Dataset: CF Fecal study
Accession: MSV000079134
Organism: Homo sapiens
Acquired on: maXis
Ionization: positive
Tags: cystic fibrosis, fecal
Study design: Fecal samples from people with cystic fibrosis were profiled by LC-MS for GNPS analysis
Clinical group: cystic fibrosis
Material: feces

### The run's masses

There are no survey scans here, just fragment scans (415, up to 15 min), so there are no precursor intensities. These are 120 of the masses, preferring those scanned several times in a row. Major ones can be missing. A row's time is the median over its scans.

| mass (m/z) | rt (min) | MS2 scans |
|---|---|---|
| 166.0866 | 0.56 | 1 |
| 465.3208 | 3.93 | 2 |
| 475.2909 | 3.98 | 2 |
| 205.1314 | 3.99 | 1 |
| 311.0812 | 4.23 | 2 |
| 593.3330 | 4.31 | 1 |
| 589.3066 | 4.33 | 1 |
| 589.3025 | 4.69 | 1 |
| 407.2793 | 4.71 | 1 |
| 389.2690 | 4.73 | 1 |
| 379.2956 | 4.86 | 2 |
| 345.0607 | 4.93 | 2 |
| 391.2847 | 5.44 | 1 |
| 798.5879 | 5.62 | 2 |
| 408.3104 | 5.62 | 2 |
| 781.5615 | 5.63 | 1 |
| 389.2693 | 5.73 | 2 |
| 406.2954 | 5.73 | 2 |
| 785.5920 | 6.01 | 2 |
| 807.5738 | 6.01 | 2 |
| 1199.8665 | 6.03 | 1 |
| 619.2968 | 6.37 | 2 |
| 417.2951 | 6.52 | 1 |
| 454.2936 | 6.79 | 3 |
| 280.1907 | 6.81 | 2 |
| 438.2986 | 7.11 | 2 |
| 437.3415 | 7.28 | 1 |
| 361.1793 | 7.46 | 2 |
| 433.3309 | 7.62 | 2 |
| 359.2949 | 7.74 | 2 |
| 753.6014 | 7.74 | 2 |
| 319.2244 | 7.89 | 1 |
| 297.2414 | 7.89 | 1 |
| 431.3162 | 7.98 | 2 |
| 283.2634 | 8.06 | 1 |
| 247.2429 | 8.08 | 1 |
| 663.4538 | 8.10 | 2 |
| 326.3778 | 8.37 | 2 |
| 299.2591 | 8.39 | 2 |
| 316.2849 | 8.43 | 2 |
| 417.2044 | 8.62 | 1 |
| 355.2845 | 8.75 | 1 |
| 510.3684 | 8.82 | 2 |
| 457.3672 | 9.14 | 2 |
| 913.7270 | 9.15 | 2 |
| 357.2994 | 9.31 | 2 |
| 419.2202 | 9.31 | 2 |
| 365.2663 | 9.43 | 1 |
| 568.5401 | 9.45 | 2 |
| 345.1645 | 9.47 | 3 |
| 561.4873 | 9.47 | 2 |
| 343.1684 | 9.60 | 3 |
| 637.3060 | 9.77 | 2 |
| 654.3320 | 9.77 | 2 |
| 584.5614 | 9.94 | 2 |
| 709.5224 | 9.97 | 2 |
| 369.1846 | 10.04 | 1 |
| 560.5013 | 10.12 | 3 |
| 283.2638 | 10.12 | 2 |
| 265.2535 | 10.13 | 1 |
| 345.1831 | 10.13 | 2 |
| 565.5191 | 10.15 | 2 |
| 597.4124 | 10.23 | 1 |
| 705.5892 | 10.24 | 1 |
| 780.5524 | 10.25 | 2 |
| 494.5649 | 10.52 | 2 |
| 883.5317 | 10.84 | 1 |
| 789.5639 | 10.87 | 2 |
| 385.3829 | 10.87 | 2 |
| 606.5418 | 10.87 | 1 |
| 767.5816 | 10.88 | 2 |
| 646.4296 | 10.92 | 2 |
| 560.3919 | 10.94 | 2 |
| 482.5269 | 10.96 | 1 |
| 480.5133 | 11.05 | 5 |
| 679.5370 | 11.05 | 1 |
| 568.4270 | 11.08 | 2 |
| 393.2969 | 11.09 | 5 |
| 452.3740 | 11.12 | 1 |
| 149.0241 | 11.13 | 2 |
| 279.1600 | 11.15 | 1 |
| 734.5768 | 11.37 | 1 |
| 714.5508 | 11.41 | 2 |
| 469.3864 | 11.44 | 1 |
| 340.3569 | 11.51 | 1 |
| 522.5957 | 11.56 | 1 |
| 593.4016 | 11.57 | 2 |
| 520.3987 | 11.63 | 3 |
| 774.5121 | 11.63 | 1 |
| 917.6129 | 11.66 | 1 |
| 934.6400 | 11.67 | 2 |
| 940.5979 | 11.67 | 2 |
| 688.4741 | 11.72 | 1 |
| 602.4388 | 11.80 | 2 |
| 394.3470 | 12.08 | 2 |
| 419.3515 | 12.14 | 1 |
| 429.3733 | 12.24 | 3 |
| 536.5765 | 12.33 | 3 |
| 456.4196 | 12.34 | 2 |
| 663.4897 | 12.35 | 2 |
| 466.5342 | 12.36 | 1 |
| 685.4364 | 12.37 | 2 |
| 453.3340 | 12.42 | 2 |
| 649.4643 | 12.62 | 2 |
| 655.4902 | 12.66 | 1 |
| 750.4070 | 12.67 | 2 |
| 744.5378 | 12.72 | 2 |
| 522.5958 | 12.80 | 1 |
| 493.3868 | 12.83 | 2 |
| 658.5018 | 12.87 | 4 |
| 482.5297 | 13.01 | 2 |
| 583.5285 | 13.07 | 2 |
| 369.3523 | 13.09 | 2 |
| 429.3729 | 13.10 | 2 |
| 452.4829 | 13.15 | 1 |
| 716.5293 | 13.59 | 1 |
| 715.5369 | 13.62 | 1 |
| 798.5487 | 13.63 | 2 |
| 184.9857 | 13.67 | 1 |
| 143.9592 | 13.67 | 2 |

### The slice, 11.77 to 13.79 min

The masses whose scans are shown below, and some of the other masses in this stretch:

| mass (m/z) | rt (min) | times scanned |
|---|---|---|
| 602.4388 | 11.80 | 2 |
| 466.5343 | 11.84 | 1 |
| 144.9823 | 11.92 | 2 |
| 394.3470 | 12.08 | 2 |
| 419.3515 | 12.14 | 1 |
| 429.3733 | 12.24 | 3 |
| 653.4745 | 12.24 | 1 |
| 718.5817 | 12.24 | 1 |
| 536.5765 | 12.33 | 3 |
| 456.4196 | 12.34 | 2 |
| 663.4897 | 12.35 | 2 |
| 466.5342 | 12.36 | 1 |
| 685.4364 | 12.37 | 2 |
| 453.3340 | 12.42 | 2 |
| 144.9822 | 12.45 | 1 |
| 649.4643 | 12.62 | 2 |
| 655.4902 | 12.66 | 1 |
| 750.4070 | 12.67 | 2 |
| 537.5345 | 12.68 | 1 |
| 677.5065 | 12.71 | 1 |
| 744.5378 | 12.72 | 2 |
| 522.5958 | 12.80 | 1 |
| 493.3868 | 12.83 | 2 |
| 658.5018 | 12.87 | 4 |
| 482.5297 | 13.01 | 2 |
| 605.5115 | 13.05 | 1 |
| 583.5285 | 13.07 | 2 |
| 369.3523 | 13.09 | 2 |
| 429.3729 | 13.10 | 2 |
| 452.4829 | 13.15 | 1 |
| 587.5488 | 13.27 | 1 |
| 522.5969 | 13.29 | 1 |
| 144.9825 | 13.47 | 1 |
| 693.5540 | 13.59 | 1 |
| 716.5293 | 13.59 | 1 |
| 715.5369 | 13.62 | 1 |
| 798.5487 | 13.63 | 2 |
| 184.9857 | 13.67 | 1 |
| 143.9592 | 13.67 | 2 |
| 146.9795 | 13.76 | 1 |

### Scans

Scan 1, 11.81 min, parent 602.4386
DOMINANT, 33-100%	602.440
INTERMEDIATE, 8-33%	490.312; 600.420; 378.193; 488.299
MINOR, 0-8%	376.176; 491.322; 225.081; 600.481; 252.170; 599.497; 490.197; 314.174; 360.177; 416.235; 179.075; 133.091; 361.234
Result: Tentative composition C34H61NNaO6+. This scan alone may not settle the call.

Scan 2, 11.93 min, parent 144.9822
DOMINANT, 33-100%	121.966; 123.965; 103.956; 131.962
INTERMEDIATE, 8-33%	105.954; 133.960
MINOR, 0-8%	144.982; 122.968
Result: Reads as inorganic or metal-containing ion. Estimated probability 0.80.

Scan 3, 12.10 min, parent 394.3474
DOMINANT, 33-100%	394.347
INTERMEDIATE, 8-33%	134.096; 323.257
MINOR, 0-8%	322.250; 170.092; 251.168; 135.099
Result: Ion formula C28H44N+; adduct and structure open. This scan alone may not settle the call.

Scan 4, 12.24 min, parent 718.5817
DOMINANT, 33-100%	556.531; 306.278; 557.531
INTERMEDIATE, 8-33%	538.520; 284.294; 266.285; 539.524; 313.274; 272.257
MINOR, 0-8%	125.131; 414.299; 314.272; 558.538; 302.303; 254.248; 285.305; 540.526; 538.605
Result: Tentatively the lipid HexCer 34:0;O3 (C40H79NO9, [M+H]+). Estimated probability 0.61.
Fragment ions: 254.248 = C16H32NO+; 266.285 = C18H36N+; 272.257 = C16H34NO2+; 284.294 = C18H38NO+; 306.278 = C20H36NO+; 313.274 = C19H37O3+; 538.520 = C34H68NO3+; 556.531 = C34H70NO4+

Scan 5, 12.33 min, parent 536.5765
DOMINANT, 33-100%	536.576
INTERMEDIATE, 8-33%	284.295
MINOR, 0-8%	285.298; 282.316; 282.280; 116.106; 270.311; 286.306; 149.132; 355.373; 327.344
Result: [M+H]+ of C36H73NO; a weak lead is N-octadecyloctadecanamide, CCCCCCCCCCCCCCCCCCNC(=O)CCCCCCCCCCCCCCCCC or something close to it. Estimated probability 0.66.
Fragment ions: 116.106 = C6H14NO+; 149.132 = C11H17+; 282.280 = C18H36NO+; 282.316 = C19H40N+; 284.295 = C18H38NO+; 536.576 = C36H74NO+ precursor

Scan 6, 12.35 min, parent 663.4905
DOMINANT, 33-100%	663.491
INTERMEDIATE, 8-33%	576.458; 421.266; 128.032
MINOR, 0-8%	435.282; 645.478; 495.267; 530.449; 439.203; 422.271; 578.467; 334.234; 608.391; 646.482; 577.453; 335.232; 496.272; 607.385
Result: [M+Na]+ of C36H68N2O7; a weak lead is Topostin D (D640), CCCCCCCCCCCCCC(CC(=O)NCC(=O)NC(CO)C(=O)O)OC(=O)CCCCCCCCCCCC(C)C or something close to it. Estimated probability 0.52.
Fragment ions: 128.032 = C3H7NNaO3+; 334.234 = C18H33NNaO3+; 335.232 = C19H31N2O3+; 421.266 = C21H38N2NaO5+; 435.282 = C22H40N2NaO5+; 576.458 = C33H63NNaO5+ (loss of C3H5NO2); 577.453 = C32H62N2NaO5+ (loss of C4H6O2); 578.467 = C34H62N2O5+•; 645.478 = C36H66N2NaO6+ (loss of H2O); 663.491 = C36H68N2NaO7+ precursor

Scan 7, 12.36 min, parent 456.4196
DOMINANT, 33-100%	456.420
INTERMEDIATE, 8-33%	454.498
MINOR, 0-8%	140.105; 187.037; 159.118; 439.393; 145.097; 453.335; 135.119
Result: Losses from the precursor: NH3 to 439.393. Fragments with one fitting formula: 145.097 C6H13N2O2+.

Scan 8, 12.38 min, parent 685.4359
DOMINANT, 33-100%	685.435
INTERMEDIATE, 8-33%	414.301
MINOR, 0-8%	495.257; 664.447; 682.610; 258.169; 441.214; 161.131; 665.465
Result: Tentative composition C42H63NaO4P+. This ion alone may not settle the call.

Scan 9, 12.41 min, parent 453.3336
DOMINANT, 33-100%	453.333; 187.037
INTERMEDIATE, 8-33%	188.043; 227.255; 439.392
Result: Ion formula C28H46NaO3+; adduct and structure open. This ion alone may not settle the call. Estimated probability 0.95.
Fragment ions: 187.037 = C9H8NaO3+; 453.333 = C28H46NaO3+ precursor

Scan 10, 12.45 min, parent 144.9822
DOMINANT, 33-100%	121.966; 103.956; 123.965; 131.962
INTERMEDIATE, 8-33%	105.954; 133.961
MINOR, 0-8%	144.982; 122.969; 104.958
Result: Reads as inorganic or metal-containing ion. Estimated probability 0.80.

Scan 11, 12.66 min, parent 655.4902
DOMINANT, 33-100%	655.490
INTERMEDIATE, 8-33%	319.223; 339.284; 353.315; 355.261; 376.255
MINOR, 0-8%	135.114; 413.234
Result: Tentative composition C39H68NaO6+. This scan alone may not settle the call.

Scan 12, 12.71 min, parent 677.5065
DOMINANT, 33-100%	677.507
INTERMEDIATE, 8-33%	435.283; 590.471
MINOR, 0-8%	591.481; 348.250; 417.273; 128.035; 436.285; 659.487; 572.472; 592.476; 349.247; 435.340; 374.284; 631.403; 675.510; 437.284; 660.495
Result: Ion C37H70N2NaO7+, likely [M+Na]+ of C37H70N2O7; structure open. This scan alone may not settle the call. Estimated probability 0.91.
Fragment ions: 128.035 = C5H6NO3+; 348.250 = C19H35NNaO3+; 349.247 = C18H34N2NaO3+; 417.273 = C22H38N2NaO4+; 435.283 = C22H40N2NaO5+; 677.507 = C37H70N2NaO7+ precursor

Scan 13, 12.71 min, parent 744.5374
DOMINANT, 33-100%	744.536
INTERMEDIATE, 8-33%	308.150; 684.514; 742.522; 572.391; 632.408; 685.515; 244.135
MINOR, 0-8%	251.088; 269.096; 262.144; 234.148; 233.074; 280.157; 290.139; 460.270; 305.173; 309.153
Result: Losses from the precursor: C2H4O2 to 684.514.

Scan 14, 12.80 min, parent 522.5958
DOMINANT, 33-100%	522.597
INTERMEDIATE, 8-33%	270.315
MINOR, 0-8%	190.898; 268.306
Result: Tentative composition C36H76N+.

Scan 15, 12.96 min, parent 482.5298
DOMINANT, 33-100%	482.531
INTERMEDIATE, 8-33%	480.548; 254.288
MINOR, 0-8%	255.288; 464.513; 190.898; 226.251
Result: Reads as inorganic or metal-containing ion. Estimated probability 0.80.

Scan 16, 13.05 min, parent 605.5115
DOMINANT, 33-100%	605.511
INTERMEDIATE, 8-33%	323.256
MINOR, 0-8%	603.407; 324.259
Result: Tentative composition C36H70NaO5+. Estimated probability 0.69.
Fragment ions: 323.256 = C18H36NaO3+; 605.511 = C36H70NaO5+ precursor
Possible structures for C36H70O5 [M+Na]+ (probability): 12-(12-hydroxyoctadecanoyloxy)octadecanoic acid, CCCCCCC(O)CCCCCCCCCCC(=O)OC(CCCCCC)CCCCCCCCCCC(=O)O 0.14; 2-(18-hydroxyoctadecanoyloxy)octadecanoic acid, CCCCCCCCCCCCCCCCC(OC(=O)CCCCCCCCCCCCCCCCCO)C(=O)O 0.06; 2-(12-hydroxyoctadecanoyloxy)octadecanoic acid, CCCCCCCCCCCCCCCCC(OC(=O)CCCCCCCCCCC(O)CCCCCC)C(=O)O 0.06; 12-(7-hydroxyoctadecanoyloxy)octadecanoic acid, CCCCCCCCCCCC(O)CCCCCC(=O)OC(CCCCCC)CCCCCCCCCCC(=O)O 0.04; 12-hydroxyoctadecanoyl 12-hydroxyoctadecanoate, CCCCCCC(O)CCCCCCCCCCC(=O)OC(=O)CCCCCCCCCCC(O)CCCCCC 0.03; none of these 0.67

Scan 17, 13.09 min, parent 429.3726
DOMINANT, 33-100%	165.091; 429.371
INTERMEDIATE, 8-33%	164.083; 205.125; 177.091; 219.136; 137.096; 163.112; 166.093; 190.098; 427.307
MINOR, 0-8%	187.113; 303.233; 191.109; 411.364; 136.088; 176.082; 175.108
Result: Ion C29H49O2+, likely [M+H]+ of C29H48O2; structure open. Estimated probability 0.72.
Fragment ions: 137.096 = C9H13O+; 163.112 = C11H15O+; 164.083 = C10H12O2+•; 165.091 = C10H13O2+; 177.091 = C11H13O2+; 303.233 = C20H31O2+; 411.364 = C29H47O+ (loss of H2O); 429.371 = C29H49O2+ precursor

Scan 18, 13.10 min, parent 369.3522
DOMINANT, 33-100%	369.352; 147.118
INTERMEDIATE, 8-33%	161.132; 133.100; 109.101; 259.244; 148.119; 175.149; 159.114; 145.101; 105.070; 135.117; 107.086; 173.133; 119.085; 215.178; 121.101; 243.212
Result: Tentatively Cholesterol, CC(C)CCCC(C)C1CCC2C3CC=C4CC(O)CCC4(C)C3CCC12C (C27H46O, [M+H-H2O]+). Estimated probability 0.58.
Fragment ions: 105.070 = C8H9+; 107.086 = C8H11+; 109.101 = C8H13+; 119.085 = C9H11+; 121.101 = C9H13+; 133.100 = C10H13+; 135.117 = C10H15+; 145.101 = C11H13+; 147.118 = C11H15+; 161.132 = C12H17+; 173.133 = C13H17+; 175.149 = C13H19+; 215.178 = C16H23+; 369.352 = C27H45+ precursor
Possible structures for C27H46O [M+H-H2O]+ (probability): Cholesterol, CC(C)CCCC(C)C1CCC2C3CC=C4CC(O)CCC4(C)C3CCC12C 0.58; none of these 0.42

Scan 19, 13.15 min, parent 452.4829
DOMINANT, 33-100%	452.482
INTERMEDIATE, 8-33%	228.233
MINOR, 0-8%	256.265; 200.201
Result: [M+H]+ of C30H61NO; a weak lead is N-hexadecyltetradecanamide, CCCCCCCCCCCCCCCCNC(=O)CCCCCCCCCCCCC or something close to it. Estimated probability 0.52.
Fragment ions: 200.201 = C12H26NO+; 228.233 = C14H30NO+; 452.482 = C30H62NO+ precursor
Possible structures for C30H61NO [M+H]+ (probability): N-hexadecyltetradecanamide, CCCCCCCCCCCCCCCCNC(=O)CCCCCCCCCCCCC 0.36; N-octadecyldodecanamide, CCCCCCCCCCCCCCCCCCNC(=O)CCCCCCCCCCC 0.33; N-tetradecylhexadecanamide, CCCCCCCCCCCCCCCC(=O)NCCCCCCCCCCCCCC 0.11; none of these 0.20

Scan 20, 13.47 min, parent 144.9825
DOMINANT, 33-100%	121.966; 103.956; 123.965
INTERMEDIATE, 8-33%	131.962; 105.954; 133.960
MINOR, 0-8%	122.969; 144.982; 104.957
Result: Reads as inorganic or metal-containing ion. Estimated probability 0.80.

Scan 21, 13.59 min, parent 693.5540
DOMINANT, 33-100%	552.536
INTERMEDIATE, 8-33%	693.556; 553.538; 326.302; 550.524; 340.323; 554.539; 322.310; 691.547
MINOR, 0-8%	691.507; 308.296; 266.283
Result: Probably PE-Cer 35:0;O3, C37H77N2O7P, as [M+H]+. Estimated probability 0.89.
Fragment ions: 266.283 = C18H36N+; 308.296 = C20H38NO+; 322.310 = C21H40NO+; 340.323 = C21H42NO2+; 552.536 = C35H70NO3+; 693.556 = C37H78N2O7P+ precursor

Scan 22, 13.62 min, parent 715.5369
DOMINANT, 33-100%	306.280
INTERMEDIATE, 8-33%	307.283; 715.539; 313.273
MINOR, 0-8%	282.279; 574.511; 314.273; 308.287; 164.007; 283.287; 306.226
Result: Elutes with scan 21, and the two masses fit one molecule, C37H77N2O7P, as [M+H]+ there and [M+Na]+ here. Probably PE-Cer 35:0;O3, C37H77N2O7P, as [M+Na]+. This ion alone may not settle the call. Estimated probability 0.84.
Fragment ions: 282.279 = C18H36NO+; 306.280 = C20H36NO+; 715.539 = C37H77N2NaO7P+ precursor

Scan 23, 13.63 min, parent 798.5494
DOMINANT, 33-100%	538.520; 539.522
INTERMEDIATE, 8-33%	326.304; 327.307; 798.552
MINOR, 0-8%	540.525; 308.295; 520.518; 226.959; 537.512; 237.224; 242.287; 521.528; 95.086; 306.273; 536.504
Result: Tentatively the lipid PI-Cer 34:0;O3 (C40H80NO12P, [M+H]+). This scan alone may not settle the call. Estimated probability 0.57.
Fragment ions: 226.959 = C4H4O9P+; 308.295 = C20H38NO+; 326.304 = C20H40NO2+; 538.520 = C34H68NO3+; 798.552 = C40H81NO12P+ precursor

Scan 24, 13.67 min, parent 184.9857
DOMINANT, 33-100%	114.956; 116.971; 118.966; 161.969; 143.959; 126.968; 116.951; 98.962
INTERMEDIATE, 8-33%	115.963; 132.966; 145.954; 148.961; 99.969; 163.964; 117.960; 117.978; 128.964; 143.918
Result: Reads as inorganic or metal-containing ion. Estimated probability 0.65.

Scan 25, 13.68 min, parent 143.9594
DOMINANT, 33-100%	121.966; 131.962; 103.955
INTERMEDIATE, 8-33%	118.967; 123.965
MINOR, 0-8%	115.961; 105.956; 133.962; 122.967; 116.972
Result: Reads as inorganic or metal-containing ion. Estimated probability 0.80.

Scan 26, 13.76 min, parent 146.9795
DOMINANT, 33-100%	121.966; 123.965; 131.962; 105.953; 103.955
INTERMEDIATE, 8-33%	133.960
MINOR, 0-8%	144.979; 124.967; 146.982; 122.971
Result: Reads as inorganic or metal-containing ion. Estimated probability 0.80.

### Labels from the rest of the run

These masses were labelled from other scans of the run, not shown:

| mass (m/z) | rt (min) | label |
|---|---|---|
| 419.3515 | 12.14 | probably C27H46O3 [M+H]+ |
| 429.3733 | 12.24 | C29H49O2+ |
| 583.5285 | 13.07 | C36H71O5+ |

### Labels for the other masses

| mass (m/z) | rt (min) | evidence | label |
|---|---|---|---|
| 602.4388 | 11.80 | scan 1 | tentatively C34H61NNaO6+ |
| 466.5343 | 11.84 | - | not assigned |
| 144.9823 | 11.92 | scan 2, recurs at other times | probably an inorganic or metal-containing ion (perhaps background, or a peak's tail) |
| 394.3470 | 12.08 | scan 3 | probably C28H44N+ |
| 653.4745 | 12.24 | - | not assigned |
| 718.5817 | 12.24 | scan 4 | tentatively HexCer 34:0;O3, C40H79NO9 [M+H]+ |
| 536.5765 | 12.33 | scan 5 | tentatively N-octadecyloctadecanamide or an isomer, C36H73NO [M+H]+, usually a lab contaminant |
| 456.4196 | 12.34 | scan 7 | not assigned |
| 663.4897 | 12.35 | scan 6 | tentatively Topostin D (D640) or an isomer, C36H68N2O7 [M+Na]+ |
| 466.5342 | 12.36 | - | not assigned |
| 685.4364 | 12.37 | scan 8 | tentatively C42H63NaO4P+ |
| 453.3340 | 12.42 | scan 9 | probably C28H46NaO3+ |
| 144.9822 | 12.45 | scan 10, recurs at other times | probably an inorganic or metal-containing ion (perhaps background, or a peak's tail) |
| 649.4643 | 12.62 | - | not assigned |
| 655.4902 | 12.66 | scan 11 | tentatively C39H68NaO6+ |
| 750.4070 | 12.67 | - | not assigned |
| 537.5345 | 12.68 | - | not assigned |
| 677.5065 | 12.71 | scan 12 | probably C37H70N2O7 [M+Na]+ |
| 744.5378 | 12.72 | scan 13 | not assigned |
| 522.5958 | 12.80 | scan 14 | tentatively C36H76N+ |
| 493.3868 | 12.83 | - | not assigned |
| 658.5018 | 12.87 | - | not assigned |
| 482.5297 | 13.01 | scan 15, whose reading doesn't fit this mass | not assigned |
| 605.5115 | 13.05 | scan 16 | tentatively C36H70NaO5+ |
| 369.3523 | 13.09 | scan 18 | tentatively Cholesterol, C27H46O [M+H-H2O]+ |
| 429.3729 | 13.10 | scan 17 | probably C29H48O2 [M+H]+ |
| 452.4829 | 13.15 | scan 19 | tentatively N-hexadecyltetradecanamide or an isomer, C30H61NO [M+H]+ |
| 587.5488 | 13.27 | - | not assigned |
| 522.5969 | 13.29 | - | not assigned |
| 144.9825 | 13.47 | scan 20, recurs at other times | probably an inorganic or metal-containing ion (perhaps background, or a peak's tail) |
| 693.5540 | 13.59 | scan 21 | likely PE-Cer 35:0;O3, C37H77N2O7P [M+H]+ |
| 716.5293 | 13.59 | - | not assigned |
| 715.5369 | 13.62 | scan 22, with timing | probably [M+Na]+ of the molecule that gives 693.5540 (likely PE-Cer 35:0;O3) |
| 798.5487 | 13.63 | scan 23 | tentatively PI-Cer 34:0;O3, C40H80NO12P [M+H]+ |
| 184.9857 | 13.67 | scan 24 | probably an inorganic or metal-containing ion |
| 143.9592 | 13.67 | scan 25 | probably an inorganic or metal-containing ion |
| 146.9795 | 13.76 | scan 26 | probably an inorganic or metal-containing ion |

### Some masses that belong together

- At 13.59 min, 2 masses probably come from one molecule, likely PE-Cer 35:0;O3 (C37H77N2O7P): 693.5540 [M+H]+ and 715.5369 [M+Na]+.